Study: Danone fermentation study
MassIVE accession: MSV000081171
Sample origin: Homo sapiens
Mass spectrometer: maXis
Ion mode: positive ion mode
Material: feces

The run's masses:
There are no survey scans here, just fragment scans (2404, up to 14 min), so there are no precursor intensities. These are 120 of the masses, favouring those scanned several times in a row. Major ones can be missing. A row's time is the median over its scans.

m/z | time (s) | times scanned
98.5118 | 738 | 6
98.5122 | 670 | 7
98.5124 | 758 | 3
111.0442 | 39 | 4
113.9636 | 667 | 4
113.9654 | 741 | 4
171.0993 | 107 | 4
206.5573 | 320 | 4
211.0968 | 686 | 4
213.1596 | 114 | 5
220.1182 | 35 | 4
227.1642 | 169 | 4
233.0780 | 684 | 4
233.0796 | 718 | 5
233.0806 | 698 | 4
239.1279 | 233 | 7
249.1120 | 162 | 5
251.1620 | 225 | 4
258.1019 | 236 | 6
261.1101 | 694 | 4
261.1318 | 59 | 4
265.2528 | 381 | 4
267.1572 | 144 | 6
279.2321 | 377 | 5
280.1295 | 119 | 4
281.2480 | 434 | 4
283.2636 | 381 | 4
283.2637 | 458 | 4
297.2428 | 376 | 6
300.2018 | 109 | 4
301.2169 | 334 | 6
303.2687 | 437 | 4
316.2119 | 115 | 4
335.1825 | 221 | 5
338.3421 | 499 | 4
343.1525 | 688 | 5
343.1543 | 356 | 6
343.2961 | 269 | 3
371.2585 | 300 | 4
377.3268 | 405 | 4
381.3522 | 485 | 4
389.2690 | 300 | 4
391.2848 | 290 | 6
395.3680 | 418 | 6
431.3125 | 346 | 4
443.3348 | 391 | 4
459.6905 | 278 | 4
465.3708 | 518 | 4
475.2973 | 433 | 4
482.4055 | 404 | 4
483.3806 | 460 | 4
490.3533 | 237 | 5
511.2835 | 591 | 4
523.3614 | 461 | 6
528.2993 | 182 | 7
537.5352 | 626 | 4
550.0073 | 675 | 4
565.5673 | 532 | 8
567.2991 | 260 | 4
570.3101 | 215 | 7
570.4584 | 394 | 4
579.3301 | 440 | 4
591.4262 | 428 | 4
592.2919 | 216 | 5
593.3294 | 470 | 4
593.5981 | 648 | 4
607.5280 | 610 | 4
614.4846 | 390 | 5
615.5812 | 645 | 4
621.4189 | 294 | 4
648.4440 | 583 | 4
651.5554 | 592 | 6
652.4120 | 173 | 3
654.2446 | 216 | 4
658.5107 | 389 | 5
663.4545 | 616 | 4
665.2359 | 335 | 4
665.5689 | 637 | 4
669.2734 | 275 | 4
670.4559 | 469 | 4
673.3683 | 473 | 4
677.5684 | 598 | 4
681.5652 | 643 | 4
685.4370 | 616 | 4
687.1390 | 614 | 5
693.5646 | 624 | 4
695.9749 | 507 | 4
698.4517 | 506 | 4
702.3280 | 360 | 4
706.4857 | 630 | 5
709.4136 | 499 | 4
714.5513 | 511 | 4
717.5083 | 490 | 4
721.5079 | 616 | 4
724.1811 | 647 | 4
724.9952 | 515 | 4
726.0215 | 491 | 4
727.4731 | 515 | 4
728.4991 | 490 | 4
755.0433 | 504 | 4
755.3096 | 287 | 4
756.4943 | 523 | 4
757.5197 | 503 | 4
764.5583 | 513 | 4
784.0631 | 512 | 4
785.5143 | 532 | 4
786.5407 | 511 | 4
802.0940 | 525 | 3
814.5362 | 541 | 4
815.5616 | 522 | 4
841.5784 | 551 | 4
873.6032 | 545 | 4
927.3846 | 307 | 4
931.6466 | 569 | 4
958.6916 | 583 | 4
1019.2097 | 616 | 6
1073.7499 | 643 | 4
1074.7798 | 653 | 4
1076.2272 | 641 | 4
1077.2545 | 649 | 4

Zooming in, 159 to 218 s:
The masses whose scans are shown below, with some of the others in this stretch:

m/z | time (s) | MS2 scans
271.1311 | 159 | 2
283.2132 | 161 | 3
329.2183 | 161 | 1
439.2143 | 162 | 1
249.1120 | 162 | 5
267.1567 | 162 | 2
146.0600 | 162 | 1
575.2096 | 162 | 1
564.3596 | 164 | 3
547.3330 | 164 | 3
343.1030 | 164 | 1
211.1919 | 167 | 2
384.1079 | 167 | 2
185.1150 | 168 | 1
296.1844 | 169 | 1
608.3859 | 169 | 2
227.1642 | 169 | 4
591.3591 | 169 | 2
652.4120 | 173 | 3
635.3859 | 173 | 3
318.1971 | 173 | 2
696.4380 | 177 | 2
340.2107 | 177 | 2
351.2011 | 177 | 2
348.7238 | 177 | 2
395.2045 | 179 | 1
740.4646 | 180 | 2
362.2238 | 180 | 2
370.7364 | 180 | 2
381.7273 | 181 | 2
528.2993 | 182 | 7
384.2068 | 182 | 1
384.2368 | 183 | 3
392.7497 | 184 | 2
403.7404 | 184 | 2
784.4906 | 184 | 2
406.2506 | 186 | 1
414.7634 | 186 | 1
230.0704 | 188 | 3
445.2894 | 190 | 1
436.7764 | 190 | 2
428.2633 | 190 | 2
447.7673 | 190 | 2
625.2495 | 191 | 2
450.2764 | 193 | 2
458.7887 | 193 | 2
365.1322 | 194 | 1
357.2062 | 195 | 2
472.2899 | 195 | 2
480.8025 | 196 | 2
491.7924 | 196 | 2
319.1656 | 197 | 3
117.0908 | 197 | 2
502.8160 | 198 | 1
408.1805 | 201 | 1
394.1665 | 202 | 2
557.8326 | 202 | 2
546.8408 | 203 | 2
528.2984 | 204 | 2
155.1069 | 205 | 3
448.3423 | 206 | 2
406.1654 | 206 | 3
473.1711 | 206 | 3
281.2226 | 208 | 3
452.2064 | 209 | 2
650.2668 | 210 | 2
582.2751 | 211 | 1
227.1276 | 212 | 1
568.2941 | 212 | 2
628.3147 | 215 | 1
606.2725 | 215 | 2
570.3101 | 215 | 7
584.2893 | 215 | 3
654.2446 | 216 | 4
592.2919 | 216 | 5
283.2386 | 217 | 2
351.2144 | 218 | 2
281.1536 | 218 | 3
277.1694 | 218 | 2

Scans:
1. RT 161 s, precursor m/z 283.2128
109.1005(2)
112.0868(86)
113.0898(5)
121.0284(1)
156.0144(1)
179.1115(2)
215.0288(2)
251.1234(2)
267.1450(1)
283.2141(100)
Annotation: Tentative composition C14H27N4O2+. Confidence 0.65.
Fragment ions:
112.0868 C5H10N3+
283.2141 C14H27N4O2+ (precursor)

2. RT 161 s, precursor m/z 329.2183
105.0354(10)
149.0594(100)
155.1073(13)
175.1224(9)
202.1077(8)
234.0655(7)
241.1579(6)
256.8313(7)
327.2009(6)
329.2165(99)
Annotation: Tentative composition C15H29N4O4+. This scan alone may not settle the call. Confidence 0.89.
Fragment ions:
149.0594 C9H9O2+
155.1073 C9H15O2+
175.1224 C11H15N2+
202.1077 C9H16NO4+
329.2165 C15H29N4O4+ (precursor)

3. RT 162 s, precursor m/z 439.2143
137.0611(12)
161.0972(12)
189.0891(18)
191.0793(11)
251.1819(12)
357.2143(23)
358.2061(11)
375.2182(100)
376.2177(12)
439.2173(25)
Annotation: No confident match or formula.

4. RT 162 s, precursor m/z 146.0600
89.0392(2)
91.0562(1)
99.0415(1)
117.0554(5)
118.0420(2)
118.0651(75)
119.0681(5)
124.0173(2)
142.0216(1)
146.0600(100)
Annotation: Composition C9H8NO+; not identified further. Confidence 1.00.
Fragment ions:
118.0651 C8H8N+
146.0600 C9H8NO+ (precursor)

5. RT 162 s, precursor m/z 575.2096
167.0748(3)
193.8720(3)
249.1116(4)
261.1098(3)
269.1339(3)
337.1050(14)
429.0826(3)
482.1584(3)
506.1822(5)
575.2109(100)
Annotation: Tentative composition C27H36NaO12+. This scan alone may not settle the call.

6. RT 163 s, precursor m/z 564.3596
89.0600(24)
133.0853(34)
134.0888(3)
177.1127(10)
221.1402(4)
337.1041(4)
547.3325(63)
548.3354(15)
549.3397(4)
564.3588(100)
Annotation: C24H50O13, seen as [M+NH4]+; assigned to dodecaethylene glycol, OCCOCCOCCOCCOCCOCCOCCOCCOCCOCCOCCOCCO. Confidence 0.95.
Structure candidates for C24H50O13 [M+NH4]+, most likely first:
dodecaethylene glycol, OCCOCCOCCOCCOCCOCCOCCOCCOCCOCCOCCOCCO: 95%
none of these: 5%
Fragment ions:
89.0600 C4H9O2+
133.0853 C6H13O3+
177.1127 C8H17O4+
547.3325 C24H51O13+
564.3588 C24H54NO13+ (precursor)

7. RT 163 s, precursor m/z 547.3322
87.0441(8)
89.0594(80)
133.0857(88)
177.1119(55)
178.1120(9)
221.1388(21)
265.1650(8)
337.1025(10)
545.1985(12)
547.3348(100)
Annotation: Elutes with scan 6, and the two masses fit one molecule, C24H50O13, as [M+NH4]+ there and [M+H]+ here. Tentatively dodecaethylene glycol, OCCOCCOCCOCCOCCOCCOCCOCCOCCOCCOCCOCCO (C24H50O13, [M+H]+). Confidence 0.70.
Structure candidates for C24H50O13 [M+H]+, most likely first:
dodecaethylene glycol, OCCOCCOCCOCCOCCOCCOCCOCCOCCOCCOCCOCCO: 70%
none of these: 30%
Fragment ions:
87.0441 C4H7O2+
89.0594 C4H9O2+
133.0857 C6H13O3+
177.1119 C8H17O4+
221.1388 C10H21O5+
265.1650 C12H25O6+
547.3348 C24H51O13+ (precursor)

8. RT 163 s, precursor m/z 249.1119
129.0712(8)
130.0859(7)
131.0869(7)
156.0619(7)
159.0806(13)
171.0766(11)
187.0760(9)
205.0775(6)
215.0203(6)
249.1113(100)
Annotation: Tentative composition C14H17O4+.

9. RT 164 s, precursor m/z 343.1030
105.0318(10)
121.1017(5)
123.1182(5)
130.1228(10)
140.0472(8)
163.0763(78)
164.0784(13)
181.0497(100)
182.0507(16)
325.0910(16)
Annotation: Tentative composition C15H19O9+. This scan alone may not settle the call.

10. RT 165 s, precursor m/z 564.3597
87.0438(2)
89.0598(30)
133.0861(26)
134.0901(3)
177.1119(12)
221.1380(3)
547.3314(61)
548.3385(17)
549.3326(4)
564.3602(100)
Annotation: Level 3: C24H50O13 | [M+NH4]+ | dodecaethylene glycol or isomer | OCCOCCOCCOCCOCCOCCOCCOCCOCCOCCOCCOCCO.
Fragment ions:
87.0438 C4H7O2+
89.0598 C4H9O2+
133.0861 C6H13O3+
177.1119 C8H17O4+
221.1380 C10H21O5+
547.3314 C24H51O13+
564.3602 C24H54NO13+ (precursor)

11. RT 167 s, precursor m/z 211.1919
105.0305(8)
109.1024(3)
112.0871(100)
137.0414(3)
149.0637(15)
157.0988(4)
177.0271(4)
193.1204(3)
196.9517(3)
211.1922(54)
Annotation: Tentative composition C11H23N4+. Confidence 0.53.
Fragment ions:
112.0871 C5H10N3+
211.1922 C11H23N4+ (precursor)

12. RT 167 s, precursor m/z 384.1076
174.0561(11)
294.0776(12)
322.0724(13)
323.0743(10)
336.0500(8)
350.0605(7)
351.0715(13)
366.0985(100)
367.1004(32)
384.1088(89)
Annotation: Tentative composition C20H18NO7+.

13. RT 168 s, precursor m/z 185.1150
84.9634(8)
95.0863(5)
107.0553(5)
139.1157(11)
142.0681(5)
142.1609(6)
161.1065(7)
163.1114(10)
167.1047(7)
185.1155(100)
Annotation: Tentative composition C8H18NaO3+. This scan alone may not settle the call.

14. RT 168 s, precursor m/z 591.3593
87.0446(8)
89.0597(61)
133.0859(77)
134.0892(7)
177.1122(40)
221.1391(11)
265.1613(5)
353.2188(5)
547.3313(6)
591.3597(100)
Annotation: C26H54O14, seen as [M+H]+; assigned to HO-PEG13-OH, OCCOCCOCCOCCOCCOCCOCCOCCOCCOCCOCCOCCOCCO. Confidence 0.93.
Structure candidates for C26H54O14 [M+H]+, most likely first:
HO-PEG13-OH, OCCOCCOCCOCCOCCOCCOCCOCCOCCOCCOCCOCCOCCO: 93%
none of these: 7%
Fragment ions:
87.0446 C4H7O2+
89.0597 C4H9O2+
133.0859 C6H13O3+
177.1122 C8H17O4+
221.1391 C10H21O5+
547.3313 C24H51O13+
591.3597 C26H55O14+ (precursor)

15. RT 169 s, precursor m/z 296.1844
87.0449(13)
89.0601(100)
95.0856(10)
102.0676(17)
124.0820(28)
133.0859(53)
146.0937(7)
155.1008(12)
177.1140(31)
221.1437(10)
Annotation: Fragments with one fitting formula: 133.0859 C6H13O3+, 95.0856 C7H11+, 89.0601 C4H9O2+. Commonly read as 133.0859 (polyethylene glycol unit), 89.0601 (polyethylene glycol unit), though other structures fit.

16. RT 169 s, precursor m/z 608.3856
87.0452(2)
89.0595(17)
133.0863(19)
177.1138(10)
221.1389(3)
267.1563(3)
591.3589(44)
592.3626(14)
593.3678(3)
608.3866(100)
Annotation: Appears at about the same time as scan 14, and together they fit one molecule, C26H54O14, as [M+H]+ there and [M+NH4]+ here. That would make the ion C26H58NO14+.
Fragment ions:
89.0595 C4H9O2+
133.0863 C6H13O3+
177.1138 C11H15NO+•
221.1389 C10H21O5+
591.3589 C26H55O14+
608.3866 C26H58NO14+ (precursor)

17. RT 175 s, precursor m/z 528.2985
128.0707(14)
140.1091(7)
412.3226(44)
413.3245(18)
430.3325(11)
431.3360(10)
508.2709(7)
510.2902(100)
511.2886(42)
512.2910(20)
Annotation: C27H46NO7S+; most likely C27H45NO7S as [M+H]+. No structure assigned.

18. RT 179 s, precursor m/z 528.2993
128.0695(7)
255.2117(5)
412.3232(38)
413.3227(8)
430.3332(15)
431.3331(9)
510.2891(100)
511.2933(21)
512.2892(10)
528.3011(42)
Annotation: C27H46NO7S+; most likely C27H45NO7S as [M+H]+. No structure assigned. Confidence 0.94. Class: Steroids and steroid derivatives.
Fragment ions:
412.3232 C24H46NO2S+
510.2891 C27H44NO6S+
528.3011 C27H46NO7S+ (precursor)

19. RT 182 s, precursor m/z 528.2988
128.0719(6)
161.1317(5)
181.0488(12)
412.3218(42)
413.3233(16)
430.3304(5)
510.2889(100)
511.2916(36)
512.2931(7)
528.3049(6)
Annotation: C27H46NO7S+; most likely C27H45NO7S as [M+H]+. No structure assigned. Confidence 0.94.
Fragment ions:
161.1317 C12H17+
181.0488 C9H9O4+
430.3304 C27H44NO3+
510.2889 C27H44NO6S+
528.3049 C27H46NO7S+ (precursor)

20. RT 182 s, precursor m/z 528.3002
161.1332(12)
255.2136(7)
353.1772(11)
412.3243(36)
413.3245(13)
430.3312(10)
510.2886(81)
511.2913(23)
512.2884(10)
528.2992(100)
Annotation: C27H46NO7S+; most likely C27H45NO7S as [M+H]+. No structure assigned. Confidence 0.93. Class: Steroids and steroid derivatives.
Fragment ions:
161.1332 C12H17+
255.2136 C16H31S+
353.1772 C19H29O4S+
412.3243 C24H46NO2S+
430.3312 C27H44NO3+
510.2886 C27H44NO6S+
528.2992 C27H46NO7S+ (precursor)

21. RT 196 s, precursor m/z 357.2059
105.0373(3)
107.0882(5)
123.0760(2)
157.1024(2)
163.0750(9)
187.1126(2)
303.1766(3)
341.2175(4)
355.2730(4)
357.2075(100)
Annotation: Tentatively vamorolone, CC1CC2C3CCC4=CC(=O)C=CC4(C)C3=CCC2(C)C1(O)C(=O)CO (C22H28O4, [M+H]+).

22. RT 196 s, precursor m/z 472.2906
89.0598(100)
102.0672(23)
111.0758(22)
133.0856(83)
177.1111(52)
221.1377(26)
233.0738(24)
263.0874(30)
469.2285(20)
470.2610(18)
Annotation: Composition C24H42NO8+; not identified further. Confidence 0.93.
Fragment ions:
89.0598 C4H9O2+
133.0856 C6H13O3+
177.1111 C8H17O4+
221.1377 C10H21O5+

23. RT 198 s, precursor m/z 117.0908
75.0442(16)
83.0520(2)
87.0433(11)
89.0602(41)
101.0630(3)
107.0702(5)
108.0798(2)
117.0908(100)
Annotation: C6H13O2+; most likely C6H12O2 as [M+H]+. No structure assigned. Confidence 0.99.
Structure candidates for C6H12O2 [M+H]+, most likely first:
hexanoate, CCCCCC(=O)O: 37%
4-Methylvaleric acid, CC(C)CCC(=O)O: 7%
2-Methylvaleric Acid, CCCC(C)C(=O)O: 4%
2,2-dimethylbutyric acid, CCC(C)(C)C(=O)O: 3%
2-ethylbutyric acid, CCC(CC)C(=O)O: 3%
none of these: 46%
Fragment ions:
75.0442 C3H7O2+
87.0433 C4H7O2+
89.0602 C4H9O2+
117.0908 C6H13O2+ (precursor)

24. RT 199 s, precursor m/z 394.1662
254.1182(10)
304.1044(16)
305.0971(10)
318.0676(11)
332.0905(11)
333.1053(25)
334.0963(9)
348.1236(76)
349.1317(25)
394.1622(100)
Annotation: Precursor loses C2H6O to 348.1236.

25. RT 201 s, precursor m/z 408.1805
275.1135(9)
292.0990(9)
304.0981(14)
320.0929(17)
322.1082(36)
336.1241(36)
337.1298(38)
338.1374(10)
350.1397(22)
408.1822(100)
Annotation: C24H26NO5+; most likely C24H25NO5 as [M+H]+. No structure assigned.

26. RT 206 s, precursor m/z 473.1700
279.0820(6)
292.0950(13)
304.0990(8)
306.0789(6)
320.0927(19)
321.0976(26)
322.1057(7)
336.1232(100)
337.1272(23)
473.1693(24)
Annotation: Tentative composition C27H25N2O6+. Confidence 0.88.
Fragment ions:
336.1232 C20H18NO4+
473.1693 C27H25N2O6+ (precursor)

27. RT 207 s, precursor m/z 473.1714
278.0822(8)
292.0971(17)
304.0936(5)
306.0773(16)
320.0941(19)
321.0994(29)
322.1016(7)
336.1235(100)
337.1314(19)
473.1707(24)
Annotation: Tentative composition C27H25N2O6+. Confidence 0.88.
Fragment ions:
292.0971 C18H14NO3+
320.0941 C22H12N2O+•
321.0994 C19H15NO4+•
336.1235 C20H18NO4+
337.1314 C20H19NO4+•
473.1707 C27H25N2O6+ (precursor)

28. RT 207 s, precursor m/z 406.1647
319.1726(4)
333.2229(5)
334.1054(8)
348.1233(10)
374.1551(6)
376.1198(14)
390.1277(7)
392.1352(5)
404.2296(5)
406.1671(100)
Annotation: Composition C24H24NO5+; not identified further. This scan alone may not settle the call.

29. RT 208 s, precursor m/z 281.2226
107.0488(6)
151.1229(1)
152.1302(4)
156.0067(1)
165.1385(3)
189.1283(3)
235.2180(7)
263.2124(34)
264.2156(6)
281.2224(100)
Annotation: Composition C16H29N2O2+; not identified further. This scan alone may not settle the call. Confidence 0.95.
Fragment ions:
107.0488 C7H7O+
165.1385 C10H17N2+
263.2124 C16H27N2O+
281.2224 C16H29N2O2+ (precursor)

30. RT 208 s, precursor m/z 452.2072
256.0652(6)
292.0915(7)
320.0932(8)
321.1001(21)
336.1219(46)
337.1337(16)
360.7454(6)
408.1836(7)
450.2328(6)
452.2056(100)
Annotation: Tentative composition C26H30NO6+. Confidence 0.61.
Fragment ions:
321.1001 C19H15NO4+•
336.1219 C20H18NO4+
452.2056 C26H30NO6+ (precursor)

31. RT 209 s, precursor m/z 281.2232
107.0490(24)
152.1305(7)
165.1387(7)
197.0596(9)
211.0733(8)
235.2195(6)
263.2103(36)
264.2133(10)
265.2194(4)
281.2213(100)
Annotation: Tentative composition C16H29N2O2+. This scan alone may not settle the call.

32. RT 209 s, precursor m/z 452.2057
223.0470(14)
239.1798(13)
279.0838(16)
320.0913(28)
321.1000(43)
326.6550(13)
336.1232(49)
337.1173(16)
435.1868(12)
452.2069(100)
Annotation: Unknown.

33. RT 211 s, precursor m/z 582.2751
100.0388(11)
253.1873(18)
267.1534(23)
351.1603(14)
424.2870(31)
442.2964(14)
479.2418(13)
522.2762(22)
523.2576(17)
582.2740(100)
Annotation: Fragments with one fitting formula: 100.0388 C4H6NO2+.

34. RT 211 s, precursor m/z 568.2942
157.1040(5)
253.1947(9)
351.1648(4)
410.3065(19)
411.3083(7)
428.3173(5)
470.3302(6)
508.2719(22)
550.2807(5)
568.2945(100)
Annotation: C29H46NO8S+; most likely C29H45NO8S as [M+H]+. No structure assigned.

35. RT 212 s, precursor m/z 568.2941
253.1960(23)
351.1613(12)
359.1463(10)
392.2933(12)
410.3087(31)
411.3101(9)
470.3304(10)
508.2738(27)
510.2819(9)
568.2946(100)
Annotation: Tentative composition C29H46NO8S+.

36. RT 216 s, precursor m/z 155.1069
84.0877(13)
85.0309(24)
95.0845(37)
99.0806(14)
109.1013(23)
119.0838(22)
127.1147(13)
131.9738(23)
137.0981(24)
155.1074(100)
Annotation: C9H15O2+; most likely C9H14O2 as [M+H]+. No structure assigned.

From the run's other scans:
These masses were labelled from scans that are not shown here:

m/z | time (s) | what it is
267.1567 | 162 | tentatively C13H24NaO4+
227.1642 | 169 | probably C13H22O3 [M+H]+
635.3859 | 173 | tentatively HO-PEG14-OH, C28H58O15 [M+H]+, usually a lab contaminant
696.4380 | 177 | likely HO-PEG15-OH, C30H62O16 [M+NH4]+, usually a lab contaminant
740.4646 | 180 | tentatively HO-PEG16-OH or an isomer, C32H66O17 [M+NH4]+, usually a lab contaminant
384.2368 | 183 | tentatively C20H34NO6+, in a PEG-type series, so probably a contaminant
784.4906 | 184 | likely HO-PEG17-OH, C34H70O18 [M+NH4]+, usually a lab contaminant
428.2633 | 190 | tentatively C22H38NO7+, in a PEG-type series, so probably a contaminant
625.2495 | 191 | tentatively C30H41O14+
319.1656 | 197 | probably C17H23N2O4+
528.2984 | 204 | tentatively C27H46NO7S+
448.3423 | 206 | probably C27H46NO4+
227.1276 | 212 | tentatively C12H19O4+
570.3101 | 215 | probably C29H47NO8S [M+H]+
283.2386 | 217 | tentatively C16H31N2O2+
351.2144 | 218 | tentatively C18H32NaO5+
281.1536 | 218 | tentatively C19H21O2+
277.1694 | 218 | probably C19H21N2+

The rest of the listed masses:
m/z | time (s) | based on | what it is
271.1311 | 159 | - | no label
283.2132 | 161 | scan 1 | tentatively C14H27N4O2+
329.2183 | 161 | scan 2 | tentatively C15H29N4O4+
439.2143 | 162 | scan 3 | no label
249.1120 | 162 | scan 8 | tentatively C14H17O4+
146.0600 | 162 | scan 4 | C9H8NO+
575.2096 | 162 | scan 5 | tentatively C27H36NaO12+
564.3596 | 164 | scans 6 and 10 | dodecaethylene glycol, C24H50O13 [M+NH4]+, usually a lab contaminant
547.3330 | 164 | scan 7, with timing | probably [M+H]+ of the molecule that gives 564.3596 (dodecaethylene glycol), usually a lab contaminant
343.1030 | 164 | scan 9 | tentatively C15H19O9+
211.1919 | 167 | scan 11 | tentatively C11H23N4+
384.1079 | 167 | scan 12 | tentatively C20H18NO7+
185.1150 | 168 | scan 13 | tentatively C8H18NaO3+
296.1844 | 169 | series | likely a PEG-type polymer or detergent, one of a series with steps of C2H4O
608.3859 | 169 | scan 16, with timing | probably [M+NH4]+ of the molecule that gives 591.3591 (HO-PEG13-OH), usually a lab contaminant
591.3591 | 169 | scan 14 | HO-PEG13-OH, C26H54O14 [M+H]+, usually a lab contaminant
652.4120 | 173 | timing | probably [M+NH4]+ of the molecule that gives 635.3859 (tentatively HO-PEG14-OH), usually a lab contaminant
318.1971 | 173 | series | likely a PEG-type polymer or detergent, one of a series with steps of C2H4O
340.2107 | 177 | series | likely a PEG-type polymer or detergent, one of a series with steps of C2H4O
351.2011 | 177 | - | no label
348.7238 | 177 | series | likely a PEG-type polymer or detergent, one of a series with steps of C2H4O
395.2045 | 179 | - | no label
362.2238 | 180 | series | likely a PEG-type polymer or detergent, one of a series with steps of C2H4O
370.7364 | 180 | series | likely a PEG-type polymer or detergent, one of a series with steps of C2H4O
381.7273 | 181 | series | likely a PEG-type polymer or detergent, one of a series with steps of C2H4O
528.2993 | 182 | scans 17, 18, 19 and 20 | probably C27H45NO7S [M+H]+
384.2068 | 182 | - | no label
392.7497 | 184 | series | likely a PEG-type polymer or detergent, one of a series with steps of C2H4O
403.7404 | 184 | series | likely a PEG-type polymer or detergent, one of a series with steps of C2H4O
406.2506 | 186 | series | likely a PEG-type polymer or detergent, one of a series with steps of C2H4O
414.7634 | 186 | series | likely a PEG-type polymer or detergent, one of a series with steps of C2H4O
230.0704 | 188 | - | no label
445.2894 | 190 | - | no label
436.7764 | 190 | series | likely a PEG-type polymer or detergent, one of a series with steps of C2H4O
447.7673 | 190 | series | likely a PEG-type polymer or detergent, one of a series with steps of C2H4O
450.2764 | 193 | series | likely a PEG-type polymer or detergent, one of a series with steps of C2H4O
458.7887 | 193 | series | likely a PEG-type polymer or detergent, one of a series with steps of C2H4O
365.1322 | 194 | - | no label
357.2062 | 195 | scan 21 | tentatively vamorolone, C22H28O4 [M+H]+
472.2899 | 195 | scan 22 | C24H42NO8+, in a PEG-type series, so probably a contaminant
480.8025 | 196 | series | likely a PEG-type polymer or detergent, one of a series with steps of C2H4O
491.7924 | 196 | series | likely a PEG-type polymer or detergent, one of a series with steps of C2H4O
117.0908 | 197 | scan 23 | probably C6H12O2 [M+H]+
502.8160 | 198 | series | likely a PEG-type polymer or detergent, one of a series with steps of C2H4O
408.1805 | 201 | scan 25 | probably C24H25NO5 [M+H]+
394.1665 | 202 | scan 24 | no label
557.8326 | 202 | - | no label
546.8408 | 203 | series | likely a PEG-type polymer or detergent, one of a series with steps of C2H4O
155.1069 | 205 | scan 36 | probably C9H14O2 [M+H]+
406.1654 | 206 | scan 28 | probably C24H24NO5+
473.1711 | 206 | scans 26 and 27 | tentatively C27H25N2O6+
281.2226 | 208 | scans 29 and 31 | probably C16H29N2O2+
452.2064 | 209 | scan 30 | tentatively C26H30NO6+
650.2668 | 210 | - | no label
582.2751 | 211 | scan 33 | no label
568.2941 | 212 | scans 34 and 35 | probably C29H45NO8S [M+H]+
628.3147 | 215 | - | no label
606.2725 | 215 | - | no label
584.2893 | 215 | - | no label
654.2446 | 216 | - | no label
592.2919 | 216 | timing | probably [M+Na]+ of the molecule that gives 570.3101 (C29H47NO8S)

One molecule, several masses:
- At 164 s, 2 masses probably come from one molecule, dodecaethylene glycol (C24H50O13), usually a lab contaminant: 564.3596 [M+NH4]+ and 547.3330 [M+H]+.
- At 169 s, 2 masses probably come from one molecule, HO-PEG13-OH (C26H54O14), usually a lab contaminant: 591.3591 [M+H]+ and 608.3859 [M+NH4]+.
- At 173 s, 2 masses probably come from one molecule, tentatively HO-PEG14-OH (C28H58O15), usually a lab contaminant: 635.3859 [M+H]+ and 652.4120 [M+NH4]+.
- At 215 s, 2 masses probably come from one molecule, C29H47NO8S: 570.3101 [M+H]+ and 592.2919 [M+Na]+.